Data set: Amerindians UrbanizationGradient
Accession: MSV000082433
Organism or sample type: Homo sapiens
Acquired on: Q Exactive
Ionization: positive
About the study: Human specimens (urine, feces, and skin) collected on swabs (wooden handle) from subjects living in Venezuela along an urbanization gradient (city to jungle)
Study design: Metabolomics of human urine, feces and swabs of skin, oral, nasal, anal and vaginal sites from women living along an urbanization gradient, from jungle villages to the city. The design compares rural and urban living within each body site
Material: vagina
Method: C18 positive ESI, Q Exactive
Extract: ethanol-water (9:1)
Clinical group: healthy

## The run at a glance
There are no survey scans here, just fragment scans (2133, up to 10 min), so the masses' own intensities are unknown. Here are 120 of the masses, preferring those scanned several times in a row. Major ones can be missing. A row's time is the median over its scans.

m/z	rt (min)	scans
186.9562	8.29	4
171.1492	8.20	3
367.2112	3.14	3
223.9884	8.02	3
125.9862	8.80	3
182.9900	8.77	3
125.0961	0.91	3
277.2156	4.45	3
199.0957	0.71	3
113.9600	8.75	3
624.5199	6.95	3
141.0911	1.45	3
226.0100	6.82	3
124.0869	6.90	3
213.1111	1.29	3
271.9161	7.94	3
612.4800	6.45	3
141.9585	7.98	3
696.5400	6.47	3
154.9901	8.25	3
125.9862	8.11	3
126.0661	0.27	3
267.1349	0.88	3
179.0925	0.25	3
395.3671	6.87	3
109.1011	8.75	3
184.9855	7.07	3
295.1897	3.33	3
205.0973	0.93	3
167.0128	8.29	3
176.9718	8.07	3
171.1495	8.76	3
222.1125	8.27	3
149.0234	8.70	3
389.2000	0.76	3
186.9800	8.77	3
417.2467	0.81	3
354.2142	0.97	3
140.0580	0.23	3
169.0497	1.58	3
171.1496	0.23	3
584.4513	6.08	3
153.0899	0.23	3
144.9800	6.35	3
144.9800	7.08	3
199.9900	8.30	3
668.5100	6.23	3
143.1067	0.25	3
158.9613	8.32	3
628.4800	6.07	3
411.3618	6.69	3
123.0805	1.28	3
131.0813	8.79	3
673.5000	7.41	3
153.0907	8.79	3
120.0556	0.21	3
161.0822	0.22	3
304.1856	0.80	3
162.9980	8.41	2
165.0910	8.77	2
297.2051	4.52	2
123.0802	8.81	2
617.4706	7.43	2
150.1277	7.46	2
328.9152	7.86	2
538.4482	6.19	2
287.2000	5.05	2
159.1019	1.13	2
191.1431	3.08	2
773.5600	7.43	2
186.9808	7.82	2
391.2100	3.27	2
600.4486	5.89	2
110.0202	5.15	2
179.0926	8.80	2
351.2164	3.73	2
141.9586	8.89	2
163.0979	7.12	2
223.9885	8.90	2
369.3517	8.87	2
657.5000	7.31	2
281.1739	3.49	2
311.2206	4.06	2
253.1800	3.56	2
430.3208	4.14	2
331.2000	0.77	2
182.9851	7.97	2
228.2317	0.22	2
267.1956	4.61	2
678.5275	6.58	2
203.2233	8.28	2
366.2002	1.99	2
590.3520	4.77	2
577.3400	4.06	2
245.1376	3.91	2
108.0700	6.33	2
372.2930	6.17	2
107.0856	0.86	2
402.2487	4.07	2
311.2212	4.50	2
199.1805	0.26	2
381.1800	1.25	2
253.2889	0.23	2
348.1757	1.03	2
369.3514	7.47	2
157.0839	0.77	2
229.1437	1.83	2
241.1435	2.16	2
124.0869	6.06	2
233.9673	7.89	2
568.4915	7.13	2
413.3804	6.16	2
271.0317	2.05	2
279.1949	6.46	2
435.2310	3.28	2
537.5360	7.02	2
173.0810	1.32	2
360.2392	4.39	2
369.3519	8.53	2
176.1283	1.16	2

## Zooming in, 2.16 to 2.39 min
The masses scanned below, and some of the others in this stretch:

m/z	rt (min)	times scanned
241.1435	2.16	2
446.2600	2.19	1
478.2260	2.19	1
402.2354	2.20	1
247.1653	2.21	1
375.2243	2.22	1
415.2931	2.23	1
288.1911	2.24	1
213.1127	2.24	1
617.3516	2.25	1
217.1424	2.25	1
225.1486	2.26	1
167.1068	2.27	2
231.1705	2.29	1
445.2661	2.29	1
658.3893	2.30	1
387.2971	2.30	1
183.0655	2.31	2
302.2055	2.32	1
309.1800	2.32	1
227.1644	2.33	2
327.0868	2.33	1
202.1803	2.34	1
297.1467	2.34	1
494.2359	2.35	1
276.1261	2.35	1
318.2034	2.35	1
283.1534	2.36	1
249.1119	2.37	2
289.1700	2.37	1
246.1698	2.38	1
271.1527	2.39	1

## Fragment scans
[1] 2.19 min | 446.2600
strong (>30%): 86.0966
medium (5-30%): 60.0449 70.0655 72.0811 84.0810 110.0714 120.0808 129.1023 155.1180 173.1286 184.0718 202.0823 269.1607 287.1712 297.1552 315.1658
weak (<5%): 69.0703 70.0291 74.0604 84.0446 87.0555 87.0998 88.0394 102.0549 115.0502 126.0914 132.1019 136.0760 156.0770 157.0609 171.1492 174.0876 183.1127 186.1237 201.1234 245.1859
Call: Likely formula C19H35N5O7 ([M+H]+, ion C19H36N5O7+). Class: Polypeptides.
Annotated peaks: 60.0449 C2H6NO+; 70.0655 C4H8N+; 72.0811 C4H10N+; 84.0446 C4H6NO+; 84.0810 C5H10N+; 86.0966 C5H12N+; 110.0714 C5H8N3+; 120.0808 C8H10N+; 129.1023 C6H13N2O+; 155.1180 C8H15N2O+; 173.1286 C8H17N2O2+; 184.0718 C7H10N3O3+; 201.1234 C9H17N2O3+; 202.0823 C7H12N3O4+; 245.1859 C12H25N2O3+; 287.1712 C12H23N4O4+ loss of C7H13NO3; 297.1552 C13H21N4O4+ loss of C6H15NO3; 315.1658 C13H23N4O5+ loss of C6H13NO2

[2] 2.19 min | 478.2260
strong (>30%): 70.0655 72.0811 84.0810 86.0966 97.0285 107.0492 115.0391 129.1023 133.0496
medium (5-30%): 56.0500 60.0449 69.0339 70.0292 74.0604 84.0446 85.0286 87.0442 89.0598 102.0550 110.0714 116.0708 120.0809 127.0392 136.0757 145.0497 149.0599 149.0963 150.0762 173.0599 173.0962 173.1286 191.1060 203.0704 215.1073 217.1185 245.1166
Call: Tentative composition C21H36NO11+.
Annotated peaks: 69.0339 C4H5O+; 85.0286 C4H5O2+; 87.0442 C4H7O2+; 89.0598 C4H9O2+; 97.0285 C5H5O2+; 107.0492 C7H7O+; 115.0391 C5H7O3+; 127.0392 C6H7O3+; 133.0496 C5H9O4+; 145.0497 C6H9O4+; 149.0599 C9H9O2+; 149.0963 C10H13O+; 150.0762 C5H12NO4+; 173.0599 C11H9O2+; 173.0962 C12H13O+; 191.1060 C12H15O2+; 203.0704 C12H11O3+; 215.1073 C14H15O2+; 245.1166 C15H17O3+

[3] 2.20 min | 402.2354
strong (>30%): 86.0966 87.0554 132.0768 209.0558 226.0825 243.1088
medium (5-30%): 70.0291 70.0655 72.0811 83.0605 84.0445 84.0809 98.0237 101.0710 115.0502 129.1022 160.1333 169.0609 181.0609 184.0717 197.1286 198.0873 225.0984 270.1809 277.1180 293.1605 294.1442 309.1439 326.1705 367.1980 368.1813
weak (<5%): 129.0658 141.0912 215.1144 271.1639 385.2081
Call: Likely formula C17H31N5O6 ([M+H]+, ion C17H32N5O6+). Class: Polypeptides.
Annotated peaks: 70.0291 C3H4NO+; 70.0655 C4H8N+; 72.0811 C4H10N+; 83.0605 C4H7N2+; 84.0445 C4H6NO+; 84.0809 C5H10N+; 86.0966 C5H12N+; 87.0554 C3H7N2O+; 98.0237 C4H4NO2+; 101.0710 C4H9N2O+; 115.0502 C4H7N2O2+; 129.0658 C5H9N2O2+; 129.1022 C6H13N2O+; 132.0768 C4H10N3O2+; 141.0912 C8H13O2+; 160.1333 C8H18NO2+; 169.0609 C7H9N2O3+; 181.0609 C8H9N2O3+; 184.0717 C7H10N3O3+; 197.1286 C10H17N2O2+; 198.0873 C8H12N3O3+; 209.0558 C9H9N2O4+; 225.0984 C9H13N4O3+ loss of C8H19NO3; 226.0825 C9H12N3O4+ loss of C8H20N2O2; 243.1088 C9H15N4O4+ loss of C8H17NO2; 270.1809 C13H24N3O3+ loss of C4H8N2O3; 277.1180 C14H17N2O4+; 293.1605 C14H21N4O3+; 294.1442 C14H20N3O4+; 309.1439 C15H21N2O5+; 326.1705 C15H24N3O5+ loss of C2H8N2O; 367.1980 C17H27N4O5+ loss of H2O + NH3; 385.2081 C17H29N4O6+ loss of NH3

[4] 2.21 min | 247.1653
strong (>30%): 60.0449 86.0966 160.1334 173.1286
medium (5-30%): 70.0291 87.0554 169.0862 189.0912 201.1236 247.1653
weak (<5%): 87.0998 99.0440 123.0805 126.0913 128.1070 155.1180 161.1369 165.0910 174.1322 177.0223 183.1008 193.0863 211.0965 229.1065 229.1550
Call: The ion is C11H23N2O4+. Class: Carboxylic acids and derivatives.
Annotated peaks: 60.0449 C2H6NO+ loss of C9H17NO3; 70.0291 C3H4NO+ loss of C8H19NO3; 86.0966 C5H12N+ loss of C6H11NO4; 87.0554 C3H7N2O+ loss of C8H16O3; 128.1070 C7H14NO+ loss of C4H9NO3; 160.1334 C8H18NO2+ loss of C3H5NO2; 169.0862 C9H13O3+; 173.1286 C8H17N2O2+ loss of C3H6O2; 201.1236 C9H17N2O3+ loss of C2H6O; 247.1653 precursor

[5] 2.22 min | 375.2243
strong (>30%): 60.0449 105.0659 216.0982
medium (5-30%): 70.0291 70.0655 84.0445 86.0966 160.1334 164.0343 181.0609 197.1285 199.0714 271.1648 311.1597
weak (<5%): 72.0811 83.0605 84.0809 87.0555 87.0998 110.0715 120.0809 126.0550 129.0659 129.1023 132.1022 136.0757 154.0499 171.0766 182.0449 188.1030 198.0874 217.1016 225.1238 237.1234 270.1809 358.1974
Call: Likely formula C16H30N4O6 ([M+H]+, ion C16H31N4O6+).
Annotated peaks: 60.0449 C2H6NO+; 70.0291 C3H4NO+; 70.0655 C4H8N+; 84.0445 C4H6NO+; 86.0966 C5H12N+; 105.0659 C3H9N2O2+; 160.1334 C8H18NO2+; 164.0343 C8H6NO3+; 181.0609 C8H9N2O3+; 188.1030 C7H14N3O3+ loss of C9H17NO3; 197.1285 C10H17N2O2+ loss of C6H14N2O4; 198.0874 C8H12N3O3+ loss of C8H19NO3; 199.0714 C8H11N2O4+ loss of C8H20N2O2; 216.0982 C8H14N3O4+ loss of C8H17NO2; 270.1809 C13H24N3O3+ loss of C3H7NO3; 271.1648 C13H23N2O4+ loss of C3H8N2O2; 311.1597 C15H23N2O5+
Candidates for C16H30N4O6 [M+H]+, with the chance of each: CCOC(=O)C(CC(C)C)NC(=O)C(CCC(N)=O)NC(=O)C(N)CO (in silico), p=13%; something else, p=87%

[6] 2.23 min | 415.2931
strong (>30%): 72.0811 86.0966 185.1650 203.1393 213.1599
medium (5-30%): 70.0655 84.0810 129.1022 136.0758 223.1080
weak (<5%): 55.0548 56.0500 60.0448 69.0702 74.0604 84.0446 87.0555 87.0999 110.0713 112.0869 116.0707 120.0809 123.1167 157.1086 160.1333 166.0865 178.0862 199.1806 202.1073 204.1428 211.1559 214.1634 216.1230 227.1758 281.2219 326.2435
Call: Likely formula C20H38N4O5 ([M+H]+, ion C20H39N4O5+). Class: Polypeptides.
Annotated peaks: 70.0655 C4H8N+; 72.0811 C4H10N+; 84.0810 C5H10N+; 86.0966 C5H12N+; 120.0809 C8H10N+; 129.1022 C6H13N2O+; 136.0758 C8H10NO+; 185.1650 C10H21N2O+; 199.1806 C11H23N2O+; 203.1393 C9H19N2O3+; 213.1599 C11H21N2O2+; 223.1080 C11H15N2O3+

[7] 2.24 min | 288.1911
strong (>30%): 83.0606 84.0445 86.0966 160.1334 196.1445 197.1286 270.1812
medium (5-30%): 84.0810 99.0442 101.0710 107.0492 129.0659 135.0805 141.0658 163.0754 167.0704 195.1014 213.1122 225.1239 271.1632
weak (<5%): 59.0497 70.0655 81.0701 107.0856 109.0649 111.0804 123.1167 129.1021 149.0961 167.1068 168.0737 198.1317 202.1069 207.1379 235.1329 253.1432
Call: Likely formula C13H25N3O4 ([M+H]+, ion C13H26N3O4+). Class: Carboxylic acids and derivatives.
Annotated peaks: 83.0606 C4H7N2+; 84.0445 C4H6NO+; 84.0810 C5H10N+; 86.0966 C5H12N+; 99.0442 C5H7O2+ loss of C8H19N3O2; 101.0710 C4H9N2O+ loss of C9H17NO3; 107.0492 C7H7O+; 129.0659 C5H9N2O2+ loss of C8H17NO2; 135.0805 C9H11O+; 141.0658 C6H9N2O2+ loss of C7H17NO2; 160.1334 C8H18NO2+ loss of C5H8N2O2; 163.0754 C10H11O2+; 195.1014 C11H15O3+; 196.1445 C10H18N3O+ loss of C3H8O3; 197.1286 C10H17N2O2+ loss of C3H9NO2; 213.1122 C11H17O4+ loss of C2H9N3; 225.1239 C11H17N2O3+; 270.1812 C13H24N3O3+ loss of H2O

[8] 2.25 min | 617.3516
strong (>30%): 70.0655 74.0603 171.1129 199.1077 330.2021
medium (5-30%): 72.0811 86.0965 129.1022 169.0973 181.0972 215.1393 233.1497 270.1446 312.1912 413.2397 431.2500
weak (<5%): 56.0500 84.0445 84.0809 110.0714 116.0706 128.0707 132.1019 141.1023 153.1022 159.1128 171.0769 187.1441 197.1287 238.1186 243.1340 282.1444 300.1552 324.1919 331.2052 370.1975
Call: Tentative composition C27H49N6O10+.
Annotated peaks: 70.0655 C4H8N+; 72.0811 C4H10N+; 74.0603 C3H8NO+; 84.0445 C4H6NO+; 84.0809 C5H10N+; 86.0965 C5H12N+; 129.1022 C6H13N2O+; 132.1019 C6H14NO2+; 153.1022 C8H13N2O+; 169.0973 C8H13N2O2+; 171.1129 C8H15N2O2+; 181.0972 C9H13N2O2+; 199.1077 C9H15N2O3+; 215.1393 C10H19N2O3+; 233.1497 C10H21N2O4+; 270.1446 C12H20N3O4+; 312.1912 C15H26N3O4+; 330.2021 C15H28N3O5+; 370.1975 C17H28N3O6+; 431.2500 C19H35N4O7+ loss of C8H14N2O3
Candidates for C27H48N6O10 [M+H]+, with the chance of each: CC(C)CC(NC(=O)C(NC(=O)C1CCCN1C(=O)C(NC(=O)C(CO)NC(=O)C(N)C(C)C)C(C)O)C(C)O)C(=O)O, p=15%; something else, p=85%

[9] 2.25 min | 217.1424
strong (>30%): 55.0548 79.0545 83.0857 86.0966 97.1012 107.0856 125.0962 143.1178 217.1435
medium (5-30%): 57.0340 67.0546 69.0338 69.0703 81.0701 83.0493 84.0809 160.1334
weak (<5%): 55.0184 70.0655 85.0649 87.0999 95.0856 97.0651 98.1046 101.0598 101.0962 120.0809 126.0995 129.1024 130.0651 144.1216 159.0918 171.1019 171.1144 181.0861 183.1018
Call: Small ions: 97.1012 C7H13+, 86.0966 C5H12N+, 84.0809 C5H10N+, 83.0857 C6H11+, 81.0701 C6H9+, 69.0703 C5H9+, 69.0338 C4H5O+, 67.0546 C5H7+, 57.0340 C3H5O+, 55.0548 C4H7+. Commonly read as 86.0966 (leucine or isoleucine immonium), though other structures fit.

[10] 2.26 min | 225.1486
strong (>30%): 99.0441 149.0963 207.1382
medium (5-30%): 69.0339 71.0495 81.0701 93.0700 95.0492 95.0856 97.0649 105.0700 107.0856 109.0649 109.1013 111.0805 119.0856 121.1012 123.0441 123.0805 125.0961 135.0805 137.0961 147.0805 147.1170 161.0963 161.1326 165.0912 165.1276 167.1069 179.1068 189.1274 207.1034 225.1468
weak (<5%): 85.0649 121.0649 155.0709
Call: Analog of 7-methylidene-10-oxo-4-propan-2-ylundec-5-enoic acid (C=C(C=CC(CCC(=O)O)C(C)C)CCC(C)=O); mass difference -28.0313, -C2H4. Formula C13H20O3, [M+H]+. The link is tentative.
Annotated peaks: 69.0339 C4H5O+ loss of C9H16O2; 81.0701 C6H9+ loss of C7H12O3; 85.0649 C5H9O+ loss of C8H12O2; 93.0700 C7H9+ loss of C6H12O3; 95.0492 C6H7O+ loss of C7H14O2; 95.0856 C7H11+ loss of C6H10O3; 97.0649 C6H9O+ loss of C7H12O2; 99.0441 C5H7O2+ loss of C8H14O; 105.0700 C8H9+ loss of C5H12O3; 107.0856 C8H11+ loss of C5H10O3; 109.0649 C7H9O+ loss of C6H12O2; 109.1013 C8H13+ loss of C5H8O3; 111.0805 C7H11O+ loss of C6H10O2; 119.0856 C9H11+ loss of C4H10O3; 121.0649 C8H9O+ loss of C5H12O2; 137.0961 C9H13O+ loss of C4H8O2; 147.0805 C10H11O+; 147.1170 C11H15+ loss of C2H6O3; 149.0963 C10H13O+ loss of C3H8O2; 161.0963 C11H13O+; 161.1326 C12H17+ loss of CH2O2 + H2O; 165.0912 C10H13O2+ loss of C3H8O; 165.1276 C11H17O+ loss of C2H4O2; 167.1069 C10H15O2+ loss of C3H6O; 179.1068 C11H15O2+ loss of C2H6O; 189.1274 C13H17O+ loss of 2 H2O; 207.1382 C13H19O2+ loss of H2O; 225.1468 precursor

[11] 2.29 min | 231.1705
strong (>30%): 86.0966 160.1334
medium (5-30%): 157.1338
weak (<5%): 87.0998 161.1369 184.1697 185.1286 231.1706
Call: Likely formula C11H22N2O3 ([M+H]+, ion C11H23N2O3+). Class: Carboxylic acids and derivatives.
Annotated peaks: 86.0966 C5H12N+ loss of C6H11NO3; 157.1338 C8H17N2O+ loss of C3H6O2; 160.1334 C8H18NO2+ loss of C3H5NO; 231.1706 precursor

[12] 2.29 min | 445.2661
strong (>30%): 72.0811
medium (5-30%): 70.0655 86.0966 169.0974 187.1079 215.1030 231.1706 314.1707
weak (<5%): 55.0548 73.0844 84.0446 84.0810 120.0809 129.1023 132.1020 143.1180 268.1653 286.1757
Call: Likely formula C20H36N4O7 ([M+H]+, ion C20H37N4O7+).
Annotated peaks: 70.0655 C4H8N+; 72.0811 C4H10N+; 86.0966 C5H12N+; 169.0974 C8H13N2O2+; 187.1079 C8H15N2O3+; 215.1030 C9H15N2O4+; 231.1706 C11H23N2O3+; 314.1707 C14H24N3O5+ loss of C6H13NO2

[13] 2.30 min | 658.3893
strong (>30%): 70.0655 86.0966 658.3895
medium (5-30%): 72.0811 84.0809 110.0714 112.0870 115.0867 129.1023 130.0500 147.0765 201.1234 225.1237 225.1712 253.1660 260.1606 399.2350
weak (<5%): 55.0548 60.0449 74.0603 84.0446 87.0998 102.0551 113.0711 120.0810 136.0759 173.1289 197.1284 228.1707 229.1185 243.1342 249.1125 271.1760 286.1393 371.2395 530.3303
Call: Small ions: 147.0765 C5H11N2O3+, 130.0500 C5H8NO3+, 115.0867 C5H11N2O+, 86.0966 C5H12N+, 84.0809 C5H10N+, 72.0811 C4H10N+, 70.0655 C4H8N+. Commonly read as 86.0966 (leucine or isoleucine immonium), 70.0655 (proline immonium), though other structures fit.

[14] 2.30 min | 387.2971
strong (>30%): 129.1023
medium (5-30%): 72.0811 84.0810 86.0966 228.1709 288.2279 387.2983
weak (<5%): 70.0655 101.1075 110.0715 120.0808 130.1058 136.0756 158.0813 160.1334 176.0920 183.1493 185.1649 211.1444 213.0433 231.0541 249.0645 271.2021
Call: Small ions: 86.0966 C5H12N+, 84.0810 C5H10N+, 72.0811 C4H10N+. Commonly read as 84.0810 (lysine or pipecolate immonium), though other structures fit. Candidate ion formulas, none certain: C19H39N4O4+ 0.18.

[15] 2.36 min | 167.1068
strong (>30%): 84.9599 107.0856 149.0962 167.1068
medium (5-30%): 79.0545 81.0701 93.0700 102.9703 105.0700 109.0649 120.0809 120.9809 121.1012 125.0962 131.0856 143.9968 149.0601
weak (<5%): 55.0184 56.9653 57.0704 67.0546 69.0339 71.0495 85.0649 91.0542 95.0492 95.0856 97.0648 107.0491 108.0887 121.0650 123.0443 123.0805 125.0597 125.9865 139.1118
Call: The ion is C10H15O2+. Possibly formed in the source.
Annotated peaks: 79.0545 C6H7+ loss of C4H8O2; 81.0701 C6H9+ loss of C4H6O2; 93.0700 C7H9+ loss of C3H6O2; 95.0856 C7H11+ loss of C3H4O2; 97.0648 C6H9O+ loss of C4H6O; 105.0700 C8H9+ loss of C2H6O2; 107.0856 C8H11+ loss of C2H4O2; 109.0649 C7H9O+ loss of C3H6O; 125.0597 C7H9O2+ loss of C3H6; 131.0856 C10H11+ loss of 2 H2O; 149.0962 C10H13O+ loss of H2O; 167.1068 precursor

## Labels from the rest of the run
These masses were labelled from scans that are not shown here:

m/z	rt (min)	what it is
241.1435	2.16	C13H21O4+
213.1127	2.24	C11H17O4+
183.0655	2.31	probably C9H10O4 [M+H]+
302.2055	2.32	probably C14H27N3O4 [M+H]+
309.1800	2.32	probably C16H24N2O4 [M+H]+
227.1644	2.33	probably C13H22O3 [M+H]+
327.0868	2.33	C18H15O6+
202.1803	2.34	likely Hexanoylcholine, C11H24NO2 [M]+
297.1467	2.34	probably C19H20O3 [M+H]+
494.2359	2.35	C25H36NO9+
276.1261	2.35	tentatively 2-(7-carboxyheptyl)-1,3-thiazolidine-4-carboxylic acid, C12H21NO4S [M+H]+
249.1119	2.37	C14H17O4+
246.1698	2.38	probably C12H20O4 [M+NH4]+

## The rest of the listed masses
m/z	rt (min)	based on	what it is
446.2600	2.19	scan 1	probably C19H35N5O7 [M+H]+
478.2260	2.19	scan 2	tentatively C21H36NO11+
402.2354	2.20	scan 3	probably C17H31N5O6 [M+H]+
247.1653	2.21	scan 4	C11H23N2O4+
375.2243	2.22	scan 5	probably C16H30N4O6 [M+H]+
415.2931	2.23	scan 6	probably C20H38N4O5 [M+H]+
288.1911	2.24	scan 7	probably C13H25N3O4 [M+H]+
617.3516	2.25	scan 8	tentatively C27H49N6O10+
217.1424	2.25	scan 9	unknown
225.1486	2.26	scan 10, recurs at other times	probably C13H20O3 [M+H]+ (perhaps background, or a peak's tail)
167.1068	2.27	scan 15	C10H15O2+
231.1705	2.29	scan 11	probably C11H22N2O3 [M+H]+
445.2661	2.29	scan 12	probably C20H36N4O7 [M+H]+
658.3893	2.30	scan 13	unknown
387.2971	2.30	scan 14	unknown
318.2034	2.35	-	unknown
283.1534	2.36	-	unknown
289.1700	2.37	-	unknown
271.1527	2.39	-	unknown